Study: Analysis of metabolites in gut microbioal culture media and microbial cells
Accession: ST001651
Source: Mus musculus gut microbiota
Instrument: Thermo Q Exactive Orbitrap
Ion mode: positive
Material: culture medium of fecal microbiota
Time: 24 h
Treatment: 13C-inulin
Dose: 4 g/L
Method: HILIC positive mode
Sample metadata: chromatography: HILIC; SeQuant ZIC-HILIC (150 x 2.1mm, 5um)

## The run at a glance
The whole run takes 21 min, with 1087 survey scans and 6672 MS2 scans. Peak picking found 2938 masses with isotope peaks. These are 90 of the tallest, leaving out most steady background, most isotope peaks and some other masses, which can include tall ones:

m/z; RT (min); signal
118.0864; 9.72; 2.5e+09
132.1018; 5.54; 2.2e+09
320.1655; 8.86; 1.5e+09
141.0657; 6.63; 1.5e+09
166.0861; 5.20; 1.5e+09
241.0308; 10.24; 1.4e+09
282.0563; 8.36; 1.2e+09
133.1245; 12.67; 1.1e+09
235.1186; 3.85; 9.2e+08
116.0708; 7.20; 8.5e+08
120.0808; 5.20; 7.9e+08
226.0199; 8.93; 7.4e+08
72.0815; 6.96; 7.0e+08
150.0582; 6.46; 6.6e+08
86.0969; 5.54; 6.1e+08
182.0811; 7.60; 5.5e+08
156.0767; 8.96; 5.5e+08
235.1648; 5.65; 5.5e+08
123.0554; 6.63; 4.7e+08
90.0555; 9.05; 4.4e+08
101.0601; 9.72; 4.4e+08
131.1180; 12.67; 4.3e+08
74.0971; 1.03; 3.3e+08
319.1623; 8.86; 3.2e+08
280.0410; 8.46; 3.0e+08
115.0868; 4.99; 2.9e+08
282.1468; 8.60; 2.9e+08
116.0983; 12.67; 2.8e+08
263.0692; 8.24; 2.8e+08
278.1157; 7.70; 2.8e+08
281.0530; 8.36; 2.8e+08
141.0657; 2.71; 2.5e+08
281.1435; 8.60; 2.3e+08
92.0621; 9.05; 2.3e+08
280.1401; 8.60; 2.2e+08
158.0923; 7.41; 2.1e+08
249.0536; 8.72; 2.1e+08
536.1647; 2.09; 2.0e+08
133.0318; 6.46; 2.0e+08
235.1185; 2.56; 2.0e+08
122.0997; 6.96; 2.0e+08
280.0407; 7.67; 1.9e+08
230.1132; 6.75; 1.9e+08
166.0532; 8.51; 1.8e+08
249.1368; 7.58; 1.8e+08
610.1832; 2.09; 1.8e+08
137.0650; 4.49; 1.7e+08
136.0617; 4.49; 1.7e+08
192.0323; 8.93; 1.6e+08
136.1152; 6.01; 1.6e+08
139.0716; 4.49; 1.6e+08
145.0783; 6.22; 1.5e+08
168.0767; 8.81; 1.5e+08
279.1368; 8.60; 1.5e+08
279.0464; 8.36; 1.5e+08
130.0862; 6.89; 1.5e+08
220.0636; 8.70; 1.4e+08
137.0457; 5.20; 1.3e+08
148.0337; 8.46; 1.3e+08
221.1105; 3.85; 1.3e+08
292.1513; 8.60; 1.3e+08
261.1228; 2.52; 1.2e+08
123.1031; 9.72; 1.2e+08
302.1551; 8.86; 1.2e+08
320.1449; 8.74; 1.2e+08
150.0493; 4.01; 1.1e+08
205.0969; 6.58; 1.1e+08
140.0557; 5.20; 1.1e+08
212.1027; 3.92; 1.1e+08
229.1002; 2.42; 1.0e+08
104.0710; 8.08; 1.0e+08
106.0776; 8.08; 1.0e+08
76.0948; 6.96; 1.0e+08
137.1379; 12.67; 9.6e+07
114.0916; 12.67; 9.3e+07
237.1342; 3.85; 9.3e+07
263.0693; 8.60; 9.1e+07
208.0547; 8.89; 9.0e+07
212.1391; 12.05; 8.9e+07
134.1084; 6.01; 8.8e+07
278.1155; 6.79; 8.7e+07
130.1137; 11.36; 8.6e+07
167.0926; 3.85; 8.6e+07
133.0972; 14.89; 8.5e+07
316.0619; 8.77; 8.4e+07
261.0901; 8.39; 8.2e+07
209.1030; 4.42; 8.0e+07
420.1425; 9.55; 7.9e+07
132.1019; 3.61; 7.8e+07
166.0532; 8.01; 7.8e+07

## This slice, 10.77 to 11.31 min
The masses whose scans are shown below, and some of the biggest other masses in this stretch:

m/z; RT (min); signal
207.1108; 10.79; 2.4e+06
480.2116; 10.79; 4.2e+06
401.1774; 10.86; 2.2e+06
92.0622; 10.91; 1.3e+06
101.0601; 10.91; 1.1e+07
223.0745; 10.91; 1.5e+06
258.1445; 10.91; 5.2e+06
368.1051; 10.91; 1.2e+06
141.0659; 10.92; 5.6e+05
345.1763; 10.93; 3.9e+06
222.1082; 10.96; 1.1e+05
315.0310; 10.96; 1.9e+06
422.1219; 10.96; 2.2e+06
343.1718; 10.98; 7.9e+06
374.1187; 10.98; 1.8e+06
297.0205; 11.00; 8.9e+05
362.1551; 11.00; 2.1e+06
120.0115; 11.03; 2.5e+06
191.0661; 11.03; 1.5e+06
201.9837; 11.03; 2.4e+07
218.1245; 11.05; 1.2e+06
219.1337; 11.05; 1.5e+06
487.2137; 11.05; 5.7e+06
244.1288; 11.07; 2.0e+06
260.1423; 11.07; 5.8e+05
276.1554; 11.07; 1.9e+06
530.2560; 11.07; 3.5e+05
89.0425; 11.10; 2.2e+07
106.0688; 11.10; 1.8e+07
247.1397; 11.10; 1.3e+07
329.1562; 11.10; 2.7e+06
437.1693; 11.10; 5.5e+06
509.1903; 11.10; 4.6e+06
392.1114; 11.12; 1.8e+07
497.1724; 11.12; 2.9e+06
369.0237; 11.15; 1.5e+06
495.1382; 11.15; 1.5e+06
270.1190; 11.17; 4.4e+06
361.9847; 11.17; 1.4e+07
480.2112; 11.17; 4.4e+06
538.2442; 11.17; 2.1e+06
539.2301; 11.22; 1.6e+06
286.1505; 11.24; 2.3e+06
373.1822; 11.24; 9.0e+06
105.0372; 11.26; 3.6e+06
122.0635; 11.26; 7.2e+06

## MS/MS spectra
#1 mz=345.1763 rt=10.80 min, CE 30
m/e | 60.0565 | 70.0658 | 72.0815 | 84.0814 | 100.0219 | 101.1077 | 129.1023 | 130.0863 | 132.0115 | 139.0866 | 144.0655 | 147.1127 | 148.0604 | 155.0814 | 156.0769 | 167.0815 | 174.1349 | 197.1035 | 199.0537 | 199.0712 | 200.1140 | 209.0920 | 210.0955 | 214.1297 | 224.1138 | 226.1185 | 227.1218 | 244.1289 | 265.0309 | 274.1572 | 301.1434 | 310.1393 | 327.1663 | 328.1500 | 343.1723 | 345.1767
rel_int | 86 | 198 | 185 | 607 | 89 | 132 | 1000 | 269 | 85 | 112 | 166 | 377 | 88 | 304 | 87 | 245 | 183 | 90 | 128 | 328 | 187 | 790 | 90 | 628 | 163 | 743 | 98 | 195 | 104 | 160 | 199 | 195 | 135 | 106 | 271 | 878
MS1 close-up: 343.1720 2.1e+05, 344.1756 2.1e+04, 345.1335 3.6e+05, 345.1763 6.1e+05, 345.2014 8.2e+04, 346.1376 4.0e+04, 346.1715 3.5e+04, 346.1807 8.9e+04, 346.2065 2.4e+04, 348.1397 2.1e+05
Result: The ion is C14H25N4O6+.
Peak formulas, by exact mass: 345.1767 precursor; 328.1500 C14H22N3O6+ (NH3 lost); 327.1663 C14H23N4O5+ (H2O lost); 310.1393 C14H20N3O5+ (H2O + NH3 lost); 244.1289 C10H18N3O4+; 226.1185 C10H16N3O3+; 224.1138 C8H18NO6+; 209.0920 C10H13N2O3+; 199.0712 C8H11N2O4+; 197.1035 C8H13N4O2+; 167.0815 C8H11N2O2+; 156.0769 C6H10N3O2+; 155.0814 C7H11N2O2+; 148.0604 C5H10NO4+; 147.1127 C6H15N2O2+; 144.0655 C6H10NO3+; 139.0866 C7H11N2O+; 130.0863 C6H12NO2+; 129.1023 C6H13N2O+; 101.1077 C5H13N2+; 84.0814 C5H10N+; 72.0815 C4H10N+; 70.0658 C4H8N+

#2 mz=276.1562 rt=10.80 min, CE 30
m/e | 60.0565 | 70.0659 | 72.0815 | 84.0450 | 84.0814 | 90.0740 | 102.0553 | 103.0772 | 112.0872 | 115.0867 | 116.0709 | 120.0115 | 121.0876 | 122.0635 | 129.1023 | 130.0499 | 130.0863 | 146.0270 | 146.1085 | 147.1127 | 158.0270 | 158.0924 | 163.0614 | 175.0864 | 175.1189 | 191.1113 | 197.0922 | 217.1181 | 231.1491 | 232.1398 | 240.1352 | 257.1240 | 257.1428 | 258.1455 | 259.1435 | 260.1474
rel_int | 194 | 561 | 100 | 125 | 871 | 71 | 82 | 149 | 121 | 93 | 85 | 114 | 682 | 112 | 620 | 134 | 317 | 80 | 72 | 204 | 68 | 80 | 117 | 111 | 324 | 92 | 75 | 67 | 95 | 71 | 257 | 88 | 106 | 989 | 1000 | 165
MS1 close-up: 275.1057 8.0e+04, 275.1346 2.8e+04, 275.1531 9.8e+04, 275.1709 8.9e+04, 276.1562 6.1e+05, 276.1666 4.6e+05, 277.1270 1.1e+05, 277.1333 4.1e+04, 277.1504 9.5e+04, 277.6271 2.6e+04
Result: Likely formula C11H21N3O5 ([M+H]+, ion C11H22N3O5+). Class: Carboxylic acids and derivatives.
Peak formulas, by exact mass: 258.1455 C11H20N3O4+ (H2O lost); 240.1352 C11H18N3O3+ (2 H2O lost); 217.1181 C9H17N2O4+ (C2H5NO lost); 197.0922 C9H13N2O3+; 175.0864 C10H11N2O+; 158.0924 C6H12N3O2+; 147.1127 C6H15N2O2+; 130.0863 C6H12NO2+; 130.0499 C5H8NO3+; 129.1023 C6H13N2O+; 116.0709 C5H10NO2+; 115.0867 C5H11N2O+; 112.0872 C5H10N3+; 102.0553 C4H8NO2+; 84.0814 C5H10N+; 84.0450 C4H6NO+; 72.0815 C4H10N+; 70.0659 C4H8N+
Possible structures for C11H21N3O5 [M+H]+ (probability): gamma-Glutamyllysine, NCCCCC(NC(=O)CCC(N)C(=O)O)C(=O)O 0.18; lysylglutamic acid, NCCCCC(N)C(=O)NC(CCC(=O)O)C(=O)O 0.10; not listed 0.72

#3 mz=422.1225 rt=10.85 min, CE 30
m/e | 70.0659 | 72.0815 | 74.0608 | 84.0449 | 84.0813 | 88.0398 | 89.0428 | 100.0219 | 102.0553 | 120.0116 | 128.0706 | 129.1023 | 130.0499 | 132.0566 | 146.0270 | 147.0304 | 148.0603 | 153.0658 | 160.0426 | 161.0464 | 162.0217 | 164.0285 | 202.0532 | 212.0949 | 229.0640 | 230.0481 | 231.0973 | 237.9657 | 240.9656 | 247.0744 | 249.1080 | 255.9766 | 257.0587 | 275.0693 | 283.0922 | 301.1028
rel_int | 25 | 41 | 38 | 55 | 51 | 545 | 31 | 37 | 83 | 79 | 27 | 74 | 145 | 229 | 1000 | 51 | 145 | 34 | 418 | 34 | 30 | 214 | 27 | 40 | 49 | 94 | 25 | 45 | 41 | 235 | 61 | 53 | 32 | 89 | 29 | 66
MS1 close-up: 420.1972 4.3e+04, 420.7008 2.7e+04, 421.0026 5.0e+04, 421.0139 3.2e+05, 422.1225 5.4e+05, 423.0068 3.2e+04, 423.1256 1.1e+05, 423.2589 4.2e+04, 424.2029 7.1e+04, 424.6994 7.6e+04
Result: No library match. Candidate ion formulas, none certain: C15H24N3O9S+, score 0.54. Top candidate: [M+H]+ of C15H23N3O9S. If C15H24N3O9S+: fragment formulas: 301.1028 C12H17N2O7+, 275.0693 C10H15N2O5S+, 255.9766 C5H6NO9S+, 249.1080 C9H17N2O6+, 247.0744 C9H15N2O4S+, 240.9656 C5H5O9S+, 237.9657 C5H4NO8S+, 230.0481 C9H12NO4S+, 229.0640 C9H13N2O3S+, 212.0949 C7H18NO4S+, 164.0285 C7H6N3S+, 160.0426 C6H10NO2S+, 148.0603 C5H10NO4+, 146.0270 C5H8NO2S+, 132.0566 C7H6N3+, 130.0499 C5H8NO3+, 129.1023 C6H13N2O+, 120.0116 C3H6NO2S+, 102.0553 C4H8NO2+, 88.0398 C3H6NO2+, 84.0813 C5H10N+, 84.0449 C4H6NO+, 72.0815 C4H10N+.

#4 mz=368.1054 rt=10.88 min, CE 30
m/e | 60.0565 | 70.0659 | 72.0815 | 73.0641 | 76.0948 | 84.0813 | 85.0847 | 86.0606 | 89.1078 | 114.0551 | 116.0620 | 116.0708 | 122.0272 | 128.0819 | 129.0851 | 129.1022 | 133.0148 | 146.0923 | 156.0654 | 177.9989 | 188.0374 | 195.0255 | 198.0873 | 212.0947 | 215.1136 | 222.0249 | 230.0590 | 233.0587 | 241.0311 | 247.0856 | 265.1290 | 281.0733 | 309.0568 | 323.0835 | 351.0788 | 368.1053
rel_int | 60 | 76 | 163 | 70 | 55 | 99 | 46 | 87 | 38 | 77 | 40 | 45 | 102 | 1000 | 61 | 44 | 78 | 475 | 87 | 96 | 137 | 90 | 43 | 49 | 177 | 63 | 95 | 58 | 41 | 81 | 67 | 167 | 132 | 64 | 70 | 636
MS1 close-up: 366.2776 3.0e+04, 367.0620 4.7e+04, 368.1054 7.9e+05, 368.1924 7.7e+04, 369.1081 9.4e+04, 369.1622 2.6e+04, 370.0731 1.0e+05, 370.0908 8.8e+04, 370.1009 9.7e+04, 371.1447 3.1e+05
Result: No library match. Candidate ion formulas, none certain: C11H22N5O5S2+, score 0.29. Low-mass fragments fit 146.0923 C5H12N3O2+, 128.0819 C5H10N3O+, 114.0551 C5H8NO2+, 86.0606 C4H8NO+, 84.0813 C5H10N+, 72.0815 C4H10N+, 70.0659 C4H8N+.

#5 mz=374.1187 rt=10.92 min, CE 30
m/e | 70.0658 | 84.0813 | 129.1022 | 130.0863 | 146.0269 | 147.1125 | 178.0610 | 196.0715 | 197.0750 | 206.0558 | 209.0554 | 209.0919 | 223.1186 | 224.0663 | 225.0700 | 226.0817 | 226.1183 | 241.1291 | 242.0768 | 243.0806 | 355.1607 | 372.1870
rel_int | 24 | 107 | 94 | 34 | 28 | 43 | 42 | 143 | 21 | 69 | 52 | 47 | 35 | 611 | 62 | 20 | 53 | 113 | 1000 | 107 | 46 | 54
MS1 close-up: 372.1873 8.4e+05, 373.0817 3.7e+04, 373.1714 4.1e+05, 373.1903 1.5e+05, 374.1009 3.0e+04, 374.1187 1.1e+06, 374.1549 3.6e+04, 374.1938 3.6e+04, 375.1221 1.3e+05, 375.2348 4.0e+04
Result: Likely formula C14H19N3O9 ([M+H]+, ion C14H20N3O9+).
Peak formulas, by exact mass: 242.0768 C9H12N3O5+; 226.1183 C10H16N3O3+; 224.0663 C9H10N3O4+; 209.0919 C10H13N2O3+; 209.0554 C9H9N2O4+; 206.0558 C9H8N3O3+; 196.0715 C8H10N3O3+; 178.0610 C8H8N3O2+; 147.1125 C6H15N2O2+; 129.1022 C6H13N2O+; 84.0813 C5H10N+
Possible structures for C14H19N3O9 [M+H]+ (probability): O=C(O)CCC(Nc1ccn(C2OC(CO)C(O)C2O)c(=O)n1)C(=O)O (in silico) 0.18; not listed 0.82

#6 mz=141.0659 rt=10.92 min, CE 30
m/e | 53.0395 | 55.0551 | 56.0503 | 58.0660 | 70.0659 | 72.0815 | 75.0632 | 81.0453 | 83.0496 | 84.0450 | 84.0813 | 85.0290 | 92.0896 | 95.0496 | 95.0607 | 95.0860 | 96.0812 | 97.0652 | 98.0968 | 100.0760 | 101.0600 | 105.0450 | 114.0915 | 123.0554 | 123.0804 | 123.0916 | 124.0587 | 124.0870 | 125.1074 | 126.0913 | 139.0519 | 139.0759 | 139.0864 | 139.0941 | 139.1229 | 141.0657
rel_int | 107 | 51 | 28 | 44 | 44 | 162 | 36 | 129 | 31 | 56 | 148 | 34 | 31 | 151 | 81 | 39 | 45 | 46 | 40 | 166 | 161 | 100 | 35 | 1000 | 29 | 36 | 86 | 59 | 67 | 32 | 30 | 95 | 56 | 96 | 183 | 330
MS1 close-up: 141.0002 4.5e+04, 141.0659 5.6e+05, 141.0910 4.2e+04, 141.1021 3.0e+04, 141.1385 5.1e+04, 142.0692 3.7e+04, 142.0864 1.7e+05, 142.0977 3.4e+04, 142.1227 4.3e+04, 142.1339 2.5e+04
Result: Likely formula C6H8N2O2 ([M+H]+, ion C6H9N2O2+).
Peak formulas, by exact mass: 141.0657 precursor; 123.0554 C6H7N2O+ (H2O lost); 105.0450 C6H5N2+ (2 H2O lost); 101.0600 C5H9O2+ (CN2 lost); 95.0607 C5H7N2+ (CH2O2 lost); 84.0450 C4H6NO+ (C2H3NO lost); 81.0453 C4H5N2+ (C2H4O2 lost); 70.0659 C4H8N+ (C2HNO2 lost); 58.0660 C3H8N+ (C3HNO2 lost); 55.0551 C4H7+ (C2H2N2O2 lost); 53.0395 C4H5+ (C2H4N2O2 lost)
Possible structures for C6H8N2O2 [M+H]+ (probability): imidazole propionate, O=C(O)CCc1c[nH]cn1 0.19; not listed 0.81

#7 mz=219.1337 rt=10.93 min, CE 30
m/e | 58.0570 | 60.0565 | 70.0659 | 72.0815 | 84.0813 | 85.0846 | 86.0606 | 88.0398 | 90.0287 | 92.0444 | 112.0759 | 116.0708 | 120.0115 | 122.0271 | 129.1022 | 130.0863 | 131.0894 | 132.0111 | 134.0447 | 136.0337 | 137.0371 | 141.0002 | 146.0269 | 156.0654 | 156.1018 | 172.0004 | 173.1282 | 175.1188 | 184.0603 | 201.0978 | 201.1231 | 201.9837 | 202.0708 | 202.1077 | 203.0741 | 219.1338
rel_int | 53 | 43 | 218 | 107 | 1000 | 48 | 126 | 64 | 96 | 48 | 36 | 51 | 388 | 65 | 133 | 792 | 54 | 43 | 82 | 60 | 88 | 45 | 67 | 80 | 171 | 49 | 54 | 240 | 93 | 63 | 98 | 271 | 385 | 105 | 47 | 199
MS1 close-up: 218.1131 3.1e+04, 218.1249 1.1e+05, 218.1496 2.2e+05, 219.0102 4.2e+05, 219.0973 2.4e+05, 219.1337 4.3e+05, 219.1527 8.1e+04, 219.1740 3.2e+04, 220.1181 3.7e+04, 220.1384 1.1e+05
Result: The ion is C9H19N2O4+. Class: Carboxylic acids and derivatives.
Peak formulas, by exact mass: 219.1338 precursor; 202.1077 C9H16NO4+ (NH3 lost); 201.1231 C9H17N2O3+ (H2O lost); 173.1282 C8H17N2O2+ (CH2O2 lost); 156.1018 C8H14NO2+ (CH5NO2 lost); 156.0654 C7H10NO3+; 134.0447 C4H8NO4+ (C5H11N lost); 130.0863 C6H12NO2+ (C3H7NO2 lost); 129.1022 C6H13N2O+ (C3H6O3 lost); 116.0708 C5H10NO2+; 88.0398 C3H6NO2+; 86.0606 C4H8NO+; 84.0813 C5H10N+; 72.0815 C4H10N+; 70.0659 C4H8N+

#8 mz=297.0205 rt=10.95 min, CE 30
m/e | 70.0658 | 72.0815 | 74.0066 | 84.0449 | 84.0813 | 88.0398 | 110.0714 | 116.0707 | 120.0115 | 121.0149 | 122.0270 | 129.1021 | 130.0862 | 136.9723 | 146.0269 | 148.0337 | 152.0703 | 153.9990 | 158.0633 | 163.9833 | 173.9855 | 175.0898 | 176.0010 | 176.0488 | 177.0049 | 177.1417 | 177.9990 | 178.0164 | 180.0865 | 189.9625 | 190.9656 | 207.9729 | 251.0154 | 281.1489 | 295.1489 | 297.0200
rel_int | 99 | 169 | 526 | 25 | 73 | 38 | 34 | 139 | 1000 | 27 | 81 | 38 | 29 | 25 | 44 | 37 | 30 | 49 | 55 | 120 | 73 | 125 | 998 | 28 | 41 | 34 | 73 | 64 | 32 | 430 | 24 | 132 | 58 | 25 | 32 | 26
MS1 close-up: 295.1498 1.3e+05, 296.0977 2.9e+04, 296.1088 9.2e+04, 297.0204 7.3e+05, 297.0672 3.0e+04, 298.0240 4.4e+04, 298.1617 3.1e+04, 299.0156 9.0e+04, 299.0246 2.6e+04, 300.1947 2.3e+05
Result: Likely formula C8H12N2O6S2 ([M+H]+, ion C8H13N2O6S2+). Class: Carboxylic acids and derivatives.
Peak formulas, by exact mass: 297.0200 precursor; 251.0154 C7H11N2O4S2+ (CH2O2 lost); 207.9729 C5H6NO4S2+ (C3H7NO2 lost); 189.9625 C5H4NO3S2+; 178.0164 C5H8NO4S+; 177.9990 C5H8NO2S2+; 176.0010 C5H6NO4S+; 173.9855 C5H4NO4S+; 163.9833 C4H6NO2S2+; 158.0633 C7H12NOS+; 153.9990 C3H8NO2S2+; 146.0269 C5H8NO2S+; 122.0270 C3H8NO2S+; 120.0115 C3H6NO2S+; 116.0707 C5H10NO2+; 84.0813 C5H10N+; 74.0066 C2H4NS+; 72.0815 C4H10N+; 70.0658 C4H8N+

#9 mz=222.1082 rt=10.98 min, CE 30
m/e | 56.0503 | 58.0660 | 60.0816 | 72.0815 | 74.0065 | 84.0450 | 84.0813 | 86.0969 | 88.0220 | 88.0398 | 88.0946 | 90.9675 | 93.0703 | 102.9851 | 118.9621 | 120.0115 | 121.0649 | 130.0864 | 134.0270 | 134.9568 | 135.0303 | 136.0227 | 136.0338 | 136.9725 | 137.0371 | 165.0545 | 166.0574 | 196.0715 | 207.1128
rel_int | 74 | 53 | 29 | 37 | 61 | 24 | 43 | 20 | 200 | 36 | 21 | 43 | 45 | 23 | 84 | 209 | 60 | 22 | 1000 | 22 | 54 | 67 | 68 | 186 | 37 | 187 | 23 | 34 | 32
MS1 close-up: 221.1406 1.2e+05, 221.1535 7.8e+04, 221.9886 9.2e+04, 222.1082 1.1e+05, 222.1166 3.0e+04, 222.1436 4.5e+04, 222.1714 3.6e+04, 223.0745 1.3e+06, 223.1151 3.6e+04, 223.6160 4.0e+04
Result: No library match. No confident formula. Low-mass fragments fit 58.0660 C3H8N+, 56.0503 C3H6N+. The spectrum may be mixed.

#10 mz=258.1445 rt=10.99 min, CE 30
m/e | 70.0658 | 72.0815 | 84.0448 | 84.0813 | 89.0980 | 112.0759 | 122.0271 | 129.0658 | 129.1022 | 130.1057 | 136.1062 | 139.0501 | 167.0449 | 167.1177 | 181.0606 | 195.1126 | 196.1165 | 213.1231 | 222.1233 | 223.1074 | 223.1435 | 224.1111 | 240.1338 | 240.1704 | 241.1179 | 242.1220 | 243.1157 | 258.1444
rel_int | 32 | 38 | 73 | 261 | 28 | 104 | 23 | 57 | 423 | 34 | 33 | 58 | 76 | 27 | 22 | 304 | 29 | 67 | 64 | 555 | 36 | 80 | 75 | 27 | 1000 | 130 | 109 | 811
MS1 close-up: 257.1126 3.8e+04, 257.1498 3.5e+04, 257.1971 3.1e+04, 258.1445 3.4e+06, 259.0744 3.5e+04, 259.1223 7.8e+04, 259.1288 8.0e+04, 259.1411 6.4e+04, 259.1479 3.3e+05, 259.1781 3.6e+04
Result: The ion is C11H20N3O4+. Class: Carboxylic acids and derivatives.
Peak formulas, by exact mass: 258.1444 precursor; 241.1179 C11H17N2O4+ (NH3 lost); 240.1338 C11H18N3O3+ (H2O lost); 223.1074 C11H15N2O3+ (H2O + NH3 lost); 222.1233 C11H16N3O2+ (2 H2O lost); 213.1231 C10H17N2O3+ (CH3NO lost); 195.1126 C10H15N2O2+ (CH5NO2 lost); 139.0501 C6H7N2O2+; 129.1022 C6H13N2O+; 129.0658 C5H9N2O2+; 112.0759 C6H10NO+; 84.0813 C5H10N+; 84.0448 C4H6NO+

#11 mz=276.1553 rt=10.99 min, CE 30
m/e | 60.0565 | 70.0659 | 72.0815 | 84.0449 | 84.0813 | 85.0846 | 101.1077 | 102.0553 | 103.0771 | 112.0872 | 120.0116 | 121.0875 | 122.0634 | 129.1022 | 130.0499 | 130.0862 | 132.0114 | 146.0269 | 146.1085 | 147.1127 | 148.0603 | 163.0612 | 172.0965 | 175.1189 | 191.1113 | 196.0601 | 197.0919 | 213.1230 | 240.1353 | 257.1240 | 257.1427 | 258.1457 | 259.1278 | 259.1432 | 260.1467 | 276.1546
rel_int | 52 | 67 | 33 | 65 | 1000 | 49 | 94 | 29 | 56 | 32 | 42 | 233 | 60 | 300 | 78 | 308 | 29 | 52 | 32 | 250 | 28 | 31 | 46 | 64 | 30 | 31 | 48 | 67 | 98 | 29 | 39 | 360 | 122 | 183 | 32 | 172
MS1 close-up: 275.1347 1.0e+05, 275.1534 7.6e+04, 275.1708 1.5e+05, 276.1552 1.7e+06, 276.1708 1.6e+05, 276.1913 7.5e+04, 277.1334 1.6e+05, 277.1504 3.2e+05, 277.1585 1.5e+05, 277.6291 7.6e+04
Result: Likely formula C11H21N3O5 ([M+H]+, ion C11H22N3O5+). Class: Carboxylic acids and derivatives.
Peak formulas, by exact mass: 276.1546 precursor; 258.1457 C11H20N3O4+ (H2O lost); 240.1353 C11H18N3O3+ (2 H2O lost); 213.1230 C10H17N2O3+ (CH5NO2 lost); 197.0919 C9H13N2O3+; 172.0965 C8H14NO3+; 147.1127 C6H15N2O2+; 130.0862 C6H12NO2+; 130.0499 C5H8NO3+; 129.1022 C6H13N2O+; 101.1077 C5H13N2+; 84.0813 C5H10N+; 84.0449 C4H6NO+; 70.0659 C4H8N+
Possible structures for C11H21N3O5 [M+H]+ (probability): gamma-Glutamyllysine, NCCCCC(NC(=O)CCC(N)C(=O)O)C(=O)O 0.18; lysylglutamic acid, NCCCCC(N)C(=O)NC(CCC(=O)O)C(=O)O 0.10; not listed 0.72

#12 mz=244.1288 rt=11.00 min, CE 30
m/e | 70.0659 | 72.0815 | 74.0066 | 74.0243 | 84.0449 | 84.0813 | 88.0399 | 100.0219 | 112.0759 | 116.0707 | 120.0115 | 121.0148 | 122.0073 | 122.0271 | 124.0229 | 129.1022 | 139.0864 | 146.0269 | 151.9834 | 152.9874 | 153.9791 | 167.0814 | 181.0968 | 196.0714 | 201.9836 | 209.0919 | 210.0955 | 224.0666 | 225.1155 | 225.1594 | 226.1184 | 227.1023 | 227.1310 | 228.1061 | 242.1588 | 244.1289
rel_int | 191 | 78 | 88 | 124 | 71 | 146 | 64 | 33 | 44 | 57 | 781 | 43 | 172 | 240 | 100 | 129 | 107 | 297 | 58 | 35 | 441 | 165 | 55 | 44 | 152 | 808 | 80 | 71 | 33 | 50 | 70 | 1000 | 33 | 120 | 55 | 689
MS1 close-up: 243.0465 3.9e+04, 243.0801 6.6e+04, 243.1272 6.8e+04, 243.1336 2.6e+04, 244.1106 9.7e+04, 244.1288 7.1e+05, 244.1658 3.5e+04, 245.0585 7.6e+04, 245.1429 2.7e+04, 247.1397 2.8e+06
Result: The ion is C10H18N3O4+.
Peak formulas, by exact mass: 244.1289 precursor; 227.1023 C10H15N2O4+ (NH3 lost); 226.1184 C10H16N3O3+ (H2O lost); 209.0919 C10H13N2O3+ (H2O + NH3 lost); 196.0714 C8H10N3O3+; 181.0968 C9H13N2O2+ (CH5NO2 lost); 167.0814 C8H11N2O2+ (C2H7NO2 lost); 139.0864 C7H11N2O+; 129.1022 C6H13N2O+; 116.0707 C5H10NO2+; 112.0759 C6H10NO+; 88.0399 C3H6NO2+; 84.0813 C5H10N+; 84.0449 C4H6NO+; 74.0243 C2H4NO2+; 72.0815 C4H10N+; 70.0659 C4H8N+

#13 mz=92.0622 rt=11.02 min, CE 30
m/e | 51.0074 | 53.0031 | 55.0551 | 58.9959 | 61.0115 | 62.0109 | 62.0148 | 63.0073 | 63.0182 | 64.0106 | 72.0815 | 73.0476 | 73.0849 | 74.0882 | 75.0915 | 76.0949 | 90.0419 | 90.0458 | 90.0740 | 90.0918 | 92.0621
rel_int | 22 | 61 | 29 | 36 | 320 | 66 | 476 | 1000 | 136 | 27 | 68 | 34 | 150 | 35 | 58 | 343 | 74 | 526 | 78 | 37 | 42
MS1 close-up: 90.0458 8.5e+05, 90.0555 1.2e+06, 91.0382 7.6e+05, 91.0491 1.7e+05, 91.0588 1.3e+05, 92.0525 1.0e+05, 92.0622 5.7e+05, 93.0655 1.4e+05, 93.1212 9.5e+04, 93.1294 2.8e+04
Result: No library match. No confident formula.

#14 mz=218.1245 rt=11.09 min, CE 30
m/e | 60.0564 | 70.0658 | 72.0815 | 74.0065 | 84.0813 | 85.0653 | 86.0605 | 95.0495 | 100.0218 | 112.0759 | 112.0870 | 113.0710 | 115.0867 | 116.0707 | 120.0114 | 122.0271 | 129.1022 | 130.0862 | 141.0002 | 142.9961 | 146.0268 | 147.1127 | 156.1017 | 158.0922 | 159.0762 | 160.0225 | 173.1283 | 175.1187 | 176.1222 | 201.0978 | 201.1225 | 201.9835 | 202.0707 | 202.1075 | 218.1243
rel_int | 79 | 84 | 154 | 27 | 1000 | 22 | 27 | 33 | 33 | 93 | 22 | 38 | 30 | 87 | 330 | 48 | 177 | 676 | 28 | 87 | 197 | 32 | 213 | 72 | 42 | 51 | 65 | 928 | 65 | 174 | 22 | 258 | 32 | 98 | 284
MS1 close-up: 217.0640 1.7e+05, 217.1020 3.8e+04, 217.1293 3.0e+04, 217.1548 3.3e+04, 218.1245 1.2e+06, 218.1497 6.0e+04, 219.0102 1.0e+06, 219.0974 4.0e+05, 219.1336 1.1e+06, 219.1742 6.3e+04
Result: Likely formula C7H15N5O3 ([M+H]+, ion C7H16N5O3+). Class: Carboxylic acids and derivatives.
Peak formulas, by exact mass: 218.1243 precursor; 201.0978 C7H13N4O3+ (NH3 lost); 175.1187 C6H15N4O2+ (HNCO lost); 159.0762 C6H11N2O3+ (CH5N3 lost); 158.0922 C6H12N3O2+ (CH4N2O lost); 129.1022 C6H13N2O+ (CH3N3O2 lost); 116.0707 C5H10NO2+; 84.0813 C5H10N+; 72.0815 C4H10N+; 70.0658 C4H8N+

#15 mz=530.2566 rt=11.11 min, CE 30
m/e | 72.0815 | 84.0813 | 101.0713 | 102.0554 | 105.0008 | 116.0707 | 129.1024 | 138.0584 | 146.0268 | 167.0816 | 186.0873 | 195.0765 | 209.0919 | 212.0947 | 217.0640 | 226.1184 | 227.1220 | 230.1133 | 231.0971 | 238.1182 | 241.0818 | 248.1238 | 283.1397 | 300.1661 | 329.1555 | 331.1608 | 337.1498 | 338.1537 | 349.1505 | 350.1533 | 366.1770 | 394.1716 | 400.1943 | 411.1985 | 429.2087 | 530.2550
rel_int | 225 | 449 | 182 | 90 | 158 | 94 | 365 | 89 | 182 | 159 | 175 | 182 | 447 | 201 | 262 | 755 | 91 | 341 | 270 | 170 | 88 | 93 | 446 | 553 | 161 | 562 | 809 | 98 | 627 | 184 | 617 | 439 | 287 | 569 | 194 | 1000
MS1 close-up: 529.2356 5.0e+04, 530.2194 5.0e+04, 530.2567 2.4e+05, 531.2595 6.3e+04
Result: Best ion formula, uncertain: C21H36N7O9+. The call may need more than this one scan.
Peak formulas, by exact mass: 530.2550 precursor; 429.2087 C17H29N6O7+; 411.1985 C17H27N6O6+; 400.1943 C15H26N7O6+; 394.1716 C17H24N5O6+; 331.1608 C13H23N4O6+; 329.1555 C11H25N2O9+; 248.1238 C9H18N3O5+; 241.0818 C10H13N2O5+; 238.1182 C11H16N3O3+; 231.0971 C9H15N2O5+; 230.1133 C9H16N3O4+; 226.1184 C10H16N3O3+; 212.0947 C13H12N2O+•; 209.0919 C10H13N2O3+; 195.0765 C9H11N2O3+; 186.0873 C7H12N3O3+; 167.0816 C8H11N2O2+; 129.1024 C6H13N2O+; 116.0707 C5H10NO2+; 102.0554 C4H8NO2+; 101.0713 C4H9N2O+; 84.0813 C5H10N+; 72.0815 C4H10N+

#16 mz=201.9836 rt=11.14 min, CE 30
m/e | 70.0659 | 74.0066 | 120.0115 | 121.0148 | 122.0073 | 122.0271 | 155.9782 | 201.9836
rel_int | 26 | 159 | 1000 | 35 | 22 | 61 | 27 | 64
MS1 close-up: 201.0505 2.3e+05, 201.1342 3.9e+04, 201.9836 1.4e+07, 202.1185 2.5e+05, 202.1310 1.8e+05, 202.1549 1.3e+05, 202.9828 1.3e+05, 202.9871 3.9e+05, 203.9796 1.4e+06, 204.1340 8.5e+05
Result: [M+H]+, C3H7NO5S2, NC(CSS(=O)(=O)O)C(=O)O, Cysteine-S-sulfate [level 2]. (Organic acids and derivatives / Carboxylic acids and derivatives).
Peak formulas, by exact mass: 201.9836 precursor; 155.9782 C2H6NO3S2+ (CH2O2 lost); 122.0271 C3H8NO2S+ (SO3 lost); 120.0115 C3H6NO2S+ (H2O3S lost); 74.0066 C2H4NS+

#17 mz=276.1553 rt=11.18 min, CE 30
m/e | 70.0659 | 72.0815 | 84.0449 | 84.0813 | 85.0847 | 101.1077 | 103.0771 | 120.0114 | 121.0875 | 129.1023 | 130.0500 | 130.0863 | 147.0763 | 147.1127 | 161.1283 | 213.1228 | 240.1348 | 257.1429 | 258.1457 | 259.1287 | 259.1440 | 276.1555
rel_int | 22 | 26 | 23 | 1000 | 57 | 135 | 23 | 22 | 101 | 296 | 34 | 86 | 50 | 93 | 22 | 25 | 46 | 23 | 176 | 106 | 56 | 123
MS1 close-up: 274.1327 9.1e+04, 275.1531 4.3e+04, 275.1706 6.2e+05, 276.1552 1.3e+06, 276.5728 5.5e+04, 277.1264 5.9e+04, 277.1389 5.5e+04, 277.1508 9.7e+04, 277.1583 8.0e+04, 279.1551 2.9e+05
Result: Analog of Lysyl-serine (NCCCCC(N)C(=O)NC(CO)C(=O)O); mass difference +42.0106, +C2H2O. Ion C11H22N3O5+, neutral C11H21N3O5. The link is tentative.
Peak formulas, by exact mass: 276.1555 precursor; 259.1287 C11H19N2O5+ (NH3 lost); 258.1457 C11H20N3O4+ (H2O lost); 147.1127 C6H15N2O2+; 130.0863 C6H12NO2+; 129.1023 C6H13N2O+; 101.1077 C5H13N2+; 84.0813 C5H10N+

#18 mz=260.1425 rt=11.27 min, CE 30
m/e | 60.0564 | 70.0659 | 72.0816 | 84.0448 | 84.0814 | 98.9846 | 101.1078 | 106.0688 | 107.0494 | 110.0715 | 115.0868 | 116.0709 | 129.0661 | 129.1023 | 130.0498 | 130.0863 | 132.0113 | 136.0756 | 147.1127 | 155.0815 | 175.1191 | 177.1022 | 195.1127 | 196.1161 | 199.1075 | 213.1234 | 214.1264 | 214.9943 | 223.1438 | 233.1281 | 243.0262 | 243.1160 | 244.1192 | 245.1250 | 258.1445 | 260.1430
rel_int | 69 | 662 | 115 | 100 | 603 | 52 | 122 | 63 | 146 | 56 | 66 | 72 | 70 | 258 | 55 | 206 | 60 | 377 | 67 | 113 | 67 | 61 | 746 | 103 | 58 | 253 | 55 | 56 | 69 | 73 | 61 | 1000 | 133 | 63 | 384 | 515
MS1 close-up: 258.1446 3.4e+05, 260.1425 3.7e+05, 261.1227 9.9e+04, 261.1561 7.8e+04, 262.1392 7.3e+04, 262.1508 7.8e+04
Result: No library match. Candidate ion formulas, none certain: C11H22N3O2S+, score 0.73. Top candidate: [M+H]+ of C11H21N3O2S. If C11H22N3O2S+: fragments: 243.1160 C11H19N2O2S+, 195.1127 C10H15N2O2+, 177.1022 C10H13N2O+, 155.0815 C7H11N2O2+, 147.1127 C6H15N2O2+, 136.0756 C8H10NO+, 132.0113 C4H6NO2S+, 130.0863 C6H12NO2+, 129.1023 C6H13N2O+, 129.0661 C5H9N2O2+, 116.0709 C5H10NO2+, 115.0868 C5H11N2O+, 110.0715 C5H8N3+, 107.0494 C7H7O+, 106.0688 C4H12NS+, 101.1078 C5H13N2+, 84.0814 C5H10N+, 84.0448 C4H6NO+, 72.0816 C4H10N+, 70.0659 C4H8N+. Precursor loses NH3 to 243.1160.

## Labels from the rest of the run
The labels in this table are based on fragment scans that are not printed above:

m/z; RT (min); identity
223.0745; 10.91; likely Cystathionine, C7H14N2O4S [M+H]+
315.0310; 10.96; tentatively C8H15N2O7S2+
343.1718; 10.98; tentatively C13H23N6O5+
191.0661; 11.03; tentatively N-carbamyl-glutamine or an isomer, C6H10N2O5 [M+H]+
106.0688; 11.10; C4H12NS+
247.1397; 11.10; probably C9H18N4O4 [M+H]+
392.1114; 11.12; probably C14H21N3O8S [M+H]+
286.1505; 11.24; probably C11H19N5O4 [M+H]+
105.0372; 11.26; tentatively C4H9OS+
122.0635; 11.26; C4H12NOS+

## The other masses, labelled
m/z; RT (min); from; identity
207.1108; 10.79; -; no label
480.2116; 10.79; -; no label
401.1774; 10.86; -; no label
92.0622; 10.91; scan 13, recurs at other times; no label (perhaps background, or a peak's tail)
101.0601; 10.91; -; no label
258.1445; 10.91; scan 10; C11H20N3O4+
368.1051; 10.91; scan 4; no label
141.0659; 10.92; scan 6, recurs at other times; probably C6H8N2O2 [M+H]+ (perhaps background, or a peak's tail)
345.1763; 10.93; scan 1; C14H25N4O6+
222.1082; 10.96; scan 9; no label
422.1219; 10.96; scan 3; no label
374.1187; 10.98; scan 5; probably C14H19N3O9 [M+H]+
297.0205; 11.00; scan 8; probably C8H12N2O6S2 [M+H]+
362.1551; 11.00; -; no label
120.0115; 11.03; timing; probably an in-source fragment of the molecule that gives 201.9837 (putatively Cysteine-S-sulfate)
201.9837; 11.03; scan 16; putatively Cysteine-S-sulfate, C3H7NO5S2 [M+H]+
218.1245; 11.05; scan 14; probably C7H15N5O3 [M+H]+
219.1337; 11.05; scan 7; C9H19N2O4+
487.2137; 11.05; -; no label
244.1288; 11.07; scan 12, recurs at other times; C10H18N3O4+ (perhaps background, or a peak's tail)
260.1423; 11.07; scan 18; no label
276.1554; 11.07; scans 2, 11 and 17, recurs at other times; probably C11H21N3O5 [M+H]+ (perhaps background, or a peak's tail)
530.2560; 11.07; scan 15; tentatively C21H36N7O9+
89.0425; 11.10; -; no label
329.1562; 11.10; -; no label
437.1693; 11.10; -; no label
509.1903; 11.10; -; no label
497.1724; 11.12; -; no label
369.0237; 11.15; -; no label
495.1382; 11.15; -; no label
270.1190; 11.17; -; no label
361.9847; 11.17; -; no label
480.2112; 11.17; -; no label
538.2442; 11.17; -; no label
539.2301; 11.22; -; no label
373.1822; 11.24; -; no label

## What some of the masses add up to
- At 11.03 min, 2 masses probably come from one molecule, putatively Cysteine-S-sulfate (C3H7NO5S2): 201.9837 [M+H]+ and 120.0115 fragment.